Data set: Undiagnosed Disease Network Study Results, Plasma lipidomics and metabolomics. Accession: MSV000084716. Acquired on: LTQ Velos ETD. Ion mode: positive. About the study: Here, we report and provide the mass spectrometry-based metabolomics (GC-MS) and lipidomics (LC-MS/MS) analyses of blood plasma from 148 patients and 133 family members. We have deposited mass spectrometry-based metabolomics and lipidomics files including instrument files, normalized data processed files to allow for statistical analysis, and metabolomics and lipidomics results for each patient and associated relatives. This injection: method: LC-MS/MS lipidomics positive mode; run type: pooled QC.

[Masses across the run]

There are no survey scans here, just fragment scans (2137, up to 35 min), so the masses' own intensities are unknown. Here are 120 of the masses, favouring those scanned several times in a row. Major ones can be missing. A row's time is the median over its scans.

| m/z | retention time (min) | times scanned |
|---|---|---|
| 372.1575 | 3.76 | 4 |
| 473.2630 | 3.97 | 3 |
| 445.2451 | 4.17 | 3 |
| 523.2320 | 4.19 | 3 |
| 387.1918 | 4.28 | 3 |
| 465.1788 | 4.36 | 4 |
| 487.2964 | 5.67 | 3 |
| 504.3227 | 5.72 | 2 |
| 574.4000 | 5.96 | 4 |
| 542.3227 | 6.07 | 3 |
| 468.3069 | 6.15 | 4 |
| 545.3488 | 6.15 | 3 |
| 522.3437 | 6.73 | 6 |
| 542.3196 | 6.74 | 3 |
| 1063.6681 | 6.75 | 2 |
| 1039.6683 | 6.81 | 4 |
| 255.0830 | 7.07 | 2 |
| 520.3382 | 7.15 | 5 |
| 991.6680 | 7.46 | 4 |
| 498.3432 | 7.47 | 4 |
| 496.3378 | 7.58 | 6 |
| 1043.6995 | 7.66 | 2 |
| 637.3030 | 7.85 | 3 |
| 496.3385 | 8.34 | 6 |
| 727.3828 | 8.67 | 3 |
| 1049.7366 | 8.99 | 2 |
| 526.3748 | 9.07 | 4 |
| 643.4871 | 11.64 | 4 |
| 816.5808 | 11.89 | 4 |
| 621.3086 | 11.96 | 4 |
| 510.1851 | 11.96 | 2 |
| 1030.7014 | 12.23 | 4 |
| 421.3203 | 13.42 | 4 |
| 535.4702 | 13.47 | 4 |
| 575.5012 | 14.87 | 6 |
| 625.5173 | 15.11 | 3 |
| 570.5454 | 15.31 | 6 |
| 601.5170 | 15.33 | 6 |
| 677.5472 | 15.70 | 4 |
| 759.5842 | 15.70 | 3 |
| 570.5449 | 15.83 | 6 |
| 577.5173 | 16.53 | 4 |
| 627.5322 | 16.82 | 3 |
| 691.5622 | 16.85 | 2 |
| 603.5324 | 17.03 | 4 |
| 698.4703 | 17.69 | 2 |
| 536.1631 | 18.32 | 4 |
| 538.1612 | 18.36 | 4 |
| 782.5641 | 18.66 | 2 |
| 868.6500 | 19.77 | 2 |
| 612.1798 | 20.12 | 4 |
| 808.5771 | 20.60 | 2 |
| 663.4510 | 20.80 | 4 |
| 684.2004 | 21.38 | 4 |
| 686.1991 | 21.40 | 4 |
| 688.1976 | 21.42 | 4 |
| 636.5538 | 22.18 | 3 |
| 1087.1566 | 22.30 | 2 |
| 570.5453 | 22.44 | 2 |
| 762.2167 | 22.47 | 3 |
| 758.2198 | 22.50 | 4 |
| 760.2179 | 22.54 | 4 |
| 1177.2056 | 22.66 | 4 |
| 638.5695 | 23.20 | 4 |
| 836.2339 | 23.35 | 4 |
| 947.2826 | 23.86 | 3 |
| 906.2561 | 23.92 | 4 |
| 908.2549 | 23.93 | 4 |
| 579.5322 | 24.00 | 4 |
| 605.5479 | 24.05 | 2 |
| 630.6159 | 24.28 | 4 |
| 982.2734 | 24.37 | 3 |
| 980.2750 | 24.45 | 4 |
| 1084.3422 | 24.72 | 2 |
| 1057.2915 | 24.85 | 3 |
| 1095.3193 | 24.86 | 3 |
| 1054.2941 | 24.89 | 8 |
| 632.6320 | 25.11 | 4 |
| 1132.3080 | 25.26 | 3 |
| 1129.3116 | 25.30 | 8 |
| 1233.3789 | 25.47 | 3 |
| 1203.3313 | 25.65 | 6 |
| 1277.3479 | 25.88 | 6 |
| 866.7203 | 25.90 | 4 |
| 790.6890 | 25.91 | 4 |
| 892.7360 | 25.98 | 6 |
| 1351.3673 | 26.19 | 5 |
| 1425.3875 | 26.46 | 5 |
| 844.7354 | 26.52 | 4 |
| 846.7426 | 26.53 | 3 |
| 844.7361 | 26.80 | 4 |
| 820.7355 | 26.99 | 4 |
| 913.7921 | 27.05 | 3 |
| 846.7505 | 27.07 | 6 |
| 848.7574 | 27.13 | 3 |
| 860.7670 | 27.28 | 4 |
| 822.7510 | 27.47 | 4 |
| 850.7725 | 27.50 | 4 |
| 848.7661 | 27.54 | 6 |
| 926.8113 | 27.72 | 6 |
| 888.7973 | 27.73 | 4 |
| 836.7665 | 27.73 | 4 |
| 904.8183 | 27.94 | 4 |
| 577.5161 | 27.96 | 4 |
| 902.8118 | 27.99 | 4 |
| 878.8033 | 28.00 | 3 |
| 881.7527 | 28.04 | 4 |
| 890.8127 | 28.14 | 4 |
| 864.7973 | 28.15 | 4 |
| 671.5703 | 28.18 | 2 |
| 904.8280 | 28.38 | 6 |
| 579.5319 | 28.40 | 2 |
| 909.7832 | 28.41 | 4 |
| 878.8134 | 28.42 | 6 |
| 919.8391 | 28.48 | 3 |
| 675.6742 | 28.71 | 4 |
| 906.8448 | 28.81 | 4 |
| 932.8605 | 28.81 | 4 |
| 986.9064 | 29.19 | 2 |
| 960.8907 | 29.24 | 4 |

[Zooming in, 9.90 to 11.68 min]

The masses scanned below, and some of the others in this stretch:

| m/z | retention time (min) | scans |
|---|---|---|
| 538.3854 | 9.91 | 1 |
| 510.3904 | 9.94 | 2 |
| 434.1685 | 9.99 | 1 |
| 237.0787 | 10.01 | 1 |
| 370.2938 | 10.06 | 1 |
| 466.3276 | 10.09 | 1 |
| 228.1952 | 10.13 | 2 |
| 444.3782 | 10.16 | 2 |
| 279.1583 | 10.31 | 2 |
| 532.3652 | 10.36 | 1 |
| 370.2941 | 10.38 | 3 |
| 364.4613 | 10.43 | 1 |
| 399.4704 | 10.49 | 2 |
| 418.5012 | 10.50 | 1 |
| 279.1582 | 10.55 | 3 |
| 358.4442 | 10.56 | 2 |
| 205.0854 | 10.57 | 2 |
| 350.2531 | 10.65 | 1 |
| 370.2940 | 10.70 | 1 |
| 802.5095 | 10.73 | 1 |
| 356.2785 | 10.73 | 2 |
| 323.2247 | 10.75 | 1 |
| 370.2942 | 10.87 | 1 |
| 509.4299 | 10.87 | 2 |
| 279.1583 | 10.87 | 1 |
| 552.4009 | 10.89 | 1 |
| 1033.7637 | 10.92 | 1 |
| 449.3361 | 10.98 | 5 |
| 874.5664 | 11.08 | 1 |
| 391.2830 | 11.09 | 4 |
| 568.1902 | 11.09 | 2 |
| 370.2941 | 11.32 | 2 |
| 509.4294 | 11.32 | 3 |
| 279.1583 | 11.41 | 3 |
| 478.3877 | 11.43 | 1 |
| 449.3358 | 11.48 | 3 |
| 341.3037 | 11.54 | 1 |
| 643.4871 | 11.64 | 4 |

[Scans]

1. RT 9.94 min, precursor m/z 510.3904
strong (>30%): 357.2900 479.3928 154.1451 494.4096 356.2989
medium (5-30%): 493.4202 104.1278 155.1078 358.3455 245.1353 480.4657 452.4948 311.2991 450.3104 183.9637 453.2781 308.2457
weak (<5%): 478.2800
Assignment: Ion formula C26H57NO6P+; adduct and structure open. This scan alone may not settle the call.

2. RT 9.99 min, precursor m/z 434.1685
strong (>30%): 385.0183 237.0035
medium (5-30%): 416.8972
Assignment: Ion formula probably C22H26F2N3O2S+. This scan alone may not settle the call. Much of the strong signal is not assigned to this ion.

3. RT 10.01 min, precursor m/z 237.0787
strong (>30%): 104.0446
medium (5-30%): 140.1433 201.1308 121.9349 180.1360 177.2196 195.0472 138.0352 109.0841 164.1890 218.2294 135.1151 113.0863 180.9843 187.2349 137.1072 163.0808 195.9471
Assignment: By mass alone: 137.1072 C8H13N2+.

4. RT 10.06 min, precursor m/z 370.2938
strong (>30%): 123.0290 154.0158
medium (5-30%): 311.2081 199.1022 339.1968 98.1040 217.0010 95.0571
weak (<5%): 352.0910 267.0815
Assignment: Ion formula probably C21H40NO4+. Much of the strong signal is not assigned to this ion.

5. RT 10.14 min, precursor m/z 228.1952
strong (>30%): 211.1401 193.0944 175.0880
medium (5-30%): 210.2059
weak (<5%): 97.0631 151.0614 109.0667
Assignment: Ion formula probably C13H26NO2+. This scan alone may not settle the call. Much of the strong signal is not assigned to this ion.

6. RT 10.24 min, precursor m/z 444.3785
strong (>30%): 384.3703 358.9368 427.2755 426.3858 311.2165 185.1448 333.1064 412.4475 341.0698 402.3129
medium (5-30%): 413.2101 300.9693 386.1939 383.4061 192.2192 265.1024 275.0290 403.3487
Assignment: Reads as siloxane background ion. This scan alone may not settle the call. Estimated probability 0.93.

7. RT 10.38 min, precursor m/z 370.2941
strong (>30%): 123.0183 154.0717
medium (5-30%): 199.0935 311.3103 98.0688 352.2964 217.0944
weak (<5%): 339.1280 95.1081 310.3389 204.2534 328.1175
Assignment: Ion formula probably C21H40NO4+. This scan alone may not settle the call. Much of the strong signal is not assigned to this ion.

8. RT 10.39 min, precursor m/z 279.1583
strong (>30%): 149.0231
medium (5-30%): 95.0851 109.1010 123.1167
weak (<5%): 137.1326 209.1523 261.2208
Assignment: Tentatively Dibutyl phthalate, CCCCOC(=O)c1ccccc1C(=O)OCCCC or a related isomer (C16H22O4, [M+H]+). Estimated probability 0.50. Likely class: Benzene and substituted derivatives.
Annotated peaks:
95.0851 C7H11+
109.1010 C8H13+
123.1167 C9H15+
137.1326 C10H17+
149.0231 C8H5O3+

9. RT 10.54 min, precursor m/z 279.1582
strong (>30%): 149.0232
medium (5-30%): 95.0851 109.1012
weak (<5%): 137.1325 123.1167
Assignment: Tentatively Dibutyl phthalate, CCCCOC(=O)c1ccccc1C(=O)OCCCC or a related isomer (C16H22O4, [M+H]+). Estimated probability 0.51.
Annotated peaks:
95.0851 C7H11+
109.1012 C8H13+
137.1325 C10H17+
149.0232 C8H5O3+

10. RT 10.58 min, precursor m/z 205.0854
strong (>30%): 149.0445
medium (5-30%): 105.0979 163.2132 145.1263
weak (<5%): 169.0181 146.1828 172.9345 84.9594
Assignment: Ion formula probably C12H13O3+. This scan alone may not settle the call. Much of the strong signal is not assigned to this ion.

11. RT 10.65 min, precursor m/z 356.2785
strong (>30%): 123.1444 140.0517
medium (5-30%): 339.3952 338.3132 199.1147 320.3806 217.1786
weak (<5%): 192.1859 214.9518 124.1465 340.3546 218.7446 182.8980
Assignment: Ion formula C20H38NO4+; adduct and structure open. This scan alone may not settle the call. Much of the strong signal is not assigned to this ion.

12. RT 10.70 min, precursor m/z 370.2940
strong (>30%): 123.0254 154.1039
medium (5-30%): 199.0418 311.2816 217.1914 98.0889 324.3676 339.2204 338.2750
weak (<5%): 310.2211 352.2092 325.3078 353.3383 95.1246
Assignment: Ion formula probably C21H40NO4+. Much of the strong signal is not assigned to this ion.

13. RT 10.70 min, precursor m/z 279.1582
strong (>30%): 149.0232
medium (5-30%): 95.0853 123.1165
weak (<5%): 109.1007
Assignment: Tentatively Dibutyl phthalate, CCCCOC(=O)c1ccccc1C(=O)OCCCC or a related isomer (C16H22O4, [M+H]+). Estimated probability 0.52.
Annotated peaks:
95.0853 C7H11+
123.1165 C9H15+
149.0232 C8H5O3+

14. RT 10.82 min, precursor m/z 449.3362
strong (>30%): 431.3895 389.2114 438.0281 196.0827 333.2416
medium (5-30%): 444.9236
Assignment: Ion formula probably C26H45N2O4+. This scan alone may not settle the call.

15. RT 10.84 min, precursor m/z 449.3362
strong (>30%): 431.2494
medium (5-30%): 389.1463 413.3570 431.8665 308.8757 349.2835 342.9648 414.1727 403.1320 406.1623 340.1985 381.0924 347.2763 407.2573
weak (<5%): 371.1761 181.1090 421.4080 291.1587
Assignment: Ion formula probably C26H45N2O4+. This scan alone may not settle the call. Much of the strong signal is not assigned to this ion.

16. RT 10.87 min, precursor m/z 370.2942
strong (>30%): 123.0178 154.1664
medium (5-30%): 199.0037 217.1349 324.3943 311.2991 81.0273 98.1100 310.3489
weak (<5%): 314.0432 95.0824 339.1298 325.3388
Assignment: Ion formula probably C21H40NO4+. This scan alone may not settle the call. Much of the strong signal is not assigned to this ion.

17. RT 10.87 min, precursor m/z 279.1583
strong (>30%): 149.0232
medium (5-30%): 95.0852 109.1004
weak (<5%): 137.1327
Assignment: Tentatively Dibutyl phthalate, CCCCOC(=O)c1ccccc1C(=O)OCCCC or a related isomer (C16H22O4, [M+H]+). Estimated probability 0.52.
Annotated peaks:
95.0852 C7H11+
109.1004 C8H13+
149.0232 C8H5O3+

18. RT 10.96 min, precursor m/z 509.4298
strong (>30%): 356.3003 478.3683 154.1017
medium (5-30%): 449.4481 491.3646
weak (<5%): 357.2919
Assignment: Ion formula probably C30H57N2O4+. This scan alone may not settle the call.

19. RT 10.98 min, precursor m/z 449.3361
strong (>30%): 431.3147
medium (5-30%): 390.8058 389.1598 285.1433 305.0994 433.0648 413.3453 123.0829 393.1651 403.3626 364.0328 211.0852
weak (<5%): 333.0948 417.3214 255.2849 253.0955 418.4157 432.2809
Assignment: Ion formula probably C26H45N2O4+. This scan alone may not settle the call. Much of the strong signal is not assigned to this ion.

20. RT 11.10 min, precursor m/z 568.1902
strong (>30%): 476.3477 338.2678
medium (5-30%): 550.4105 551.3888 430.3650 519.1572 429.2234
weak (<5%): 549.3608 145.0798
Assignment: Reads as siloxane background ion. This scan alone may not settle the call. Estimated probability 0.93.

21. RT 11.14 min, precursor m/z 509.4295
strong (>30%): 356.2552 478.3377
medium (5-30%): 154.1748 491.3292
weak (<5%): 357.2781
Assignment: Ion formula probably C30H57N2O4+. This scan alone may not settle the call. Much of the strong signal is not assigned to this ion.

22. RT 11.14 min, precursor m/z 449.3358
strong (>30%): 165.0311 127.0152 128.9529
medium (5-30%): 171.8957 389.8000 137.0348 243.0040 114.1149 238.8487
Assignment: Ion formula probably C26H45N2O4+. This scan alone may not settle the call.

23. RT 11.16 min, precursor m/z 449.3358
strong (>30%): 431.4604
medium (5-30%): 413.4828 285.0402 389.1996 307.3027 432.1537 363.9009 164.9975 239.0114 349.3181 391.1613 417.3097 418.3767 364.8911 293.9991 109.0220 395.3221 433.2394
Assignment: Ion formula probably C26H45N2O4+. This scan alone may not settle the call. Much of the strong signal is not assigned to this ion.

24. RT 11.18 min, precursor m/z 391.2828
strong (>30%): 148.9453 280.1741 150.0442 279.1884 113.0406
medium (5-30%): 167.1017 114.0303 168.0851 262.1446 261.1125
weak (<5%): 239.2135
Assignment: Ion formula probably C24H39O4+. This scan alone may not settle the call. Much of the strong signal is not assigned to this ion.

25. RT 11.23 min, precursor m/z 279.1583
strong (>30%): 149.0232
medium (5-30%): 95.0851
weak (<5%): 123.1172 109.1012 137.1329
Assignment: Tentatively Dibutyl phthalate, CCCCOC(=O)c1ccccc1C(=O)OCCCC or a related isomer (C16H22O4, [M+H]+). Estimated probability 0.51.
Annotated peaks:
95.0851 C7H11+
109.1012 C8H13+
123.1172 C9H15+
149.0232 C8H5O3+

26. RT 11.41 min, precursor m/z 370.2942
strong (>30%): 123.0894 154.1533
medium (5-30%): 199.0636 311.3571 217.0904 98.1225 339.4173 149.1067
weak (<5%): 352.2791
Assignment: Ion formula probably C21H40NO4+. This scan alone may not settle the call. Much of the strong signal is not assigned to this ion.

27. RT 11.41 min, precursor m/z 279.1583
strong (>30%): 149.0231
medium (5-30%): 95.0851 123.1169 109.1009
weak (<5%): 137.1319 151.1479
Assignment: Tentatively Dibutyl phthalate, CCCCOC(=O)c1ccccc1C(=O)OCCCC or a related isomer (C16H22O4, [M+H]+). Estimated probability 0.50.
Annotated peaks:
95.0851 C7H11+
109.1009 C8H13+
123.1169 C9H15+
137.1319 C10H17+
149.0231 C8H5O3+

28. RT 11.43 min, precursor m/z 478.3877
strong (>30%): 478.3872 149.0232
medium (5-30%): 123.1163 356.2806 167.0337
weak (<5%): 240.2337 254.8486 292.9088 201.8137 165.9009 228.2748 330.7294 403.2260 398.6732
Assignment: Ion formula probably C29H52NO4+. This scan alone may not settle the call. Estimated probability 0.83.
Annotated peaks:
123.1163 C9H15+
149.0232 C8H5O3+
167.0337 C8H7O4+
356.2806 C20H38NO4+
478.3872 C29H52NO4+ (precursor)

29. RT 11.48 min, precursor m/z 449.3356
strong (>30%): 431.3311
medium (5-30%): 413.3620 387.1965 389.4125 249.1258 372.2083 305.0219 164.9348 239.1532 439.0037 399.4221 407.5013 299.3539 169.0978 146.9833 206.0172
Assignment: Ion formula probably C26H45N2O4+.

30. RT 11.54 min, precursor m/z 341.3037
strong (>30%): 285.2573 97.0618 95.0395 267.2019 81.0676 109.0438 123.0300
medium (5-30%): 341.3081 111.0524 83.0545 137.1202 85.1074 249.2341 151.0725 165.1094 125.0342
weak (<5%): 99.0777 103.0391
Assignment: Ion formula probably C21H41O3+. Much of the strong signal is not assigned to this ion.

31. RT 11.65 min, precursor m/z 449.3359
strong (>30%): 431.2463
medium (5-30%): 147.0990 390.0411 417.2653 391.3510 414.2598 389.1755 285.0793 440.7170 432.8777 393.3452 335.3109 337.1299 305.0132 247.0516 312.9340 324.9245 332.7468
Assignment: Ion formula probably C26H45N2O4+. This scan alone may not settle the call. Much of the strong signal is not assigned to this ion.

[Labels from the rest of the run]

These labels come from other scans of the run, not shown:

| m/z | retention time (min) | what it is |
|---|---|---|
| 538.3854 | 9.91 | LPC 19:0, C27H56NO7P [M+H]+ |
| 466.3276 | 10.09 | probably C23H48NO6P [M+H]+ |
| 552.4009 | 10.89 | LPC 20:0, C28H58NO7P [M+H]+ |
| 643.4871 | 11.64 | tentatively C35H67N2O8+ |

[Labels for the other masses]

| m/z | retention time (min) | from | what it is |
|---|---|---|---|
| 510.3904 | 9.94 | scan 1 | probably C26H57NO6P+ |
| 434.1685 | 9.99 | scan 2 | tentatively C22H26F2N3O2S+ (the spectrum may be mixed) |
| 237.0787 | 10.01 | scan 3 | unlabelled |
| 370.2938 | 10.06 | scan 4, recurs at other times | tentatively C21H40NO4+ (the spectrum may be mixed) (perhaps background, or a peak's tail) |
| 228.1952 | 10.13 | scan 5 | tentatively C13H26NO2+ (the spectrum may be mixed) |
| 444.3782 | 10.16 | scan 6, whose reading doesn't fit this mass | unlabelled |
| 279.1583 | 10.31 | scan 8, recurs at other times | tentatively Dibutyl phthalate or an isomer, C16H22O4 [M+H]+, usually a lab contaminant (perhaps background, or a peak's tail) |
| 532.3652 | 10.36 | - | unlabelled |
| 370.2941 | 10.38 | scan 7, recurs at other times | tentatively C21H40NO4+ (the spectrum may be mixed) (perhaps background, or a peak's tail) |
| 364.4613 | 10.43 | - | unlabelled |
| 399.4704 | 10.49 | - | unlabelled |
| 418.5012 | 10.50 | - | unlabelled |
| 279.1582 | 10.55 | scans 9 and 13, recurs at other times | tentatively Dibutyl phthalate or an isomer, C16H22O4 [M+H]+, usually a lab contaminant (perhaps background, or a peak's tail) |
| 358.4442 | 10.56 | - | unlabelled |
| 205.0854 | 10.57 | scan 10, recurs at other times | tentatively C12H13O3+ (the spectrum may be mixed) (perhaps background, or a peak's tail) |
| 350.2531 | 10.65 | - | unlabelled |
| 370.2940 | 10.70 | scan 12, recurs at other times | tentatively C21H40NO4+ (the spectrum may be mixed) (perhaps background, or a peak's tail) |
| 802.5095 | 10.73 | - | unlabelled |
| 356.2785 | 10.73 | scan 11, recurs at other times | probably C20H38NO4+ (the spectrum may be mixed) (perhaps background, or a peak's tail) |
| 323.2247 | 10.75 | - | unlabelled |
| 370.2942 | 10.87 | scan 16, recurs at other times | tentatively C21H40NO4+ (the spectrum may be mixed) (perhaps background, or a peak's tail) |
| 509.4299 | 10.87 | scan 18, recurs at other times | tentatively C30H57N2O4+ (perhaps background, or a peak's tail) |
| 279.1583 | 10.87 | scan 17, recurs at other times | tentatively Dibutyl phthalate or an isomer, C16H22O4 [M+H]+, usually a lab contaminant (perhaps background, or a peak's tail) |
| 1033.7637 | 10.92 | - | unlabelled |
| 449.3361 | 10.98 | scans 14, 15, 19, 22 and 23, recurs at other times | tentatively C26H45N2O4+ (perhaps background, or a peak's tail) |
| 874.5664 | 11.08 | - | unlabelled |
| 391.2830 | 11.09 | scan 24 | tentatively C24H39O4+ (the spectrum may be mixed) |
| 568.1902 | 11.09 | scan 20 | probably a siloxane background ion |
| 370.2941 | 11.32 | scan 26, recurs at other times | tentatively C21H40NO4+ (the spectrum may be mixed) (perhaps background, or a peak's tail) |
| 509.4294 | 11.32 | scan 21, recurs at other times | tentatively C30H57N2O4+ (the spectrum may be mixed) (perhaps background, or a peak's tail) |
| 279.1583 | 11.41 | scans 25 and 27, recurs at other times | tentatively Dibutyl phthalate or an isomer, C16H22O4 [M+H]+, usually a lab contaminant (perhaps background, or a peak's tail) |
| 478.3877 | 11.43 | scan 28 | tentatively C29H52NO4+ |
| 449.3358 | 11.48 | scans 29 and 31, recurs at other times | tentatively C26H45N2O4+ (perhaps background, or a peak's tail) |
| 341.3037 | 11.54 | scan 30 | tentatively C21H41O3+ (the spectrum may be mixed) |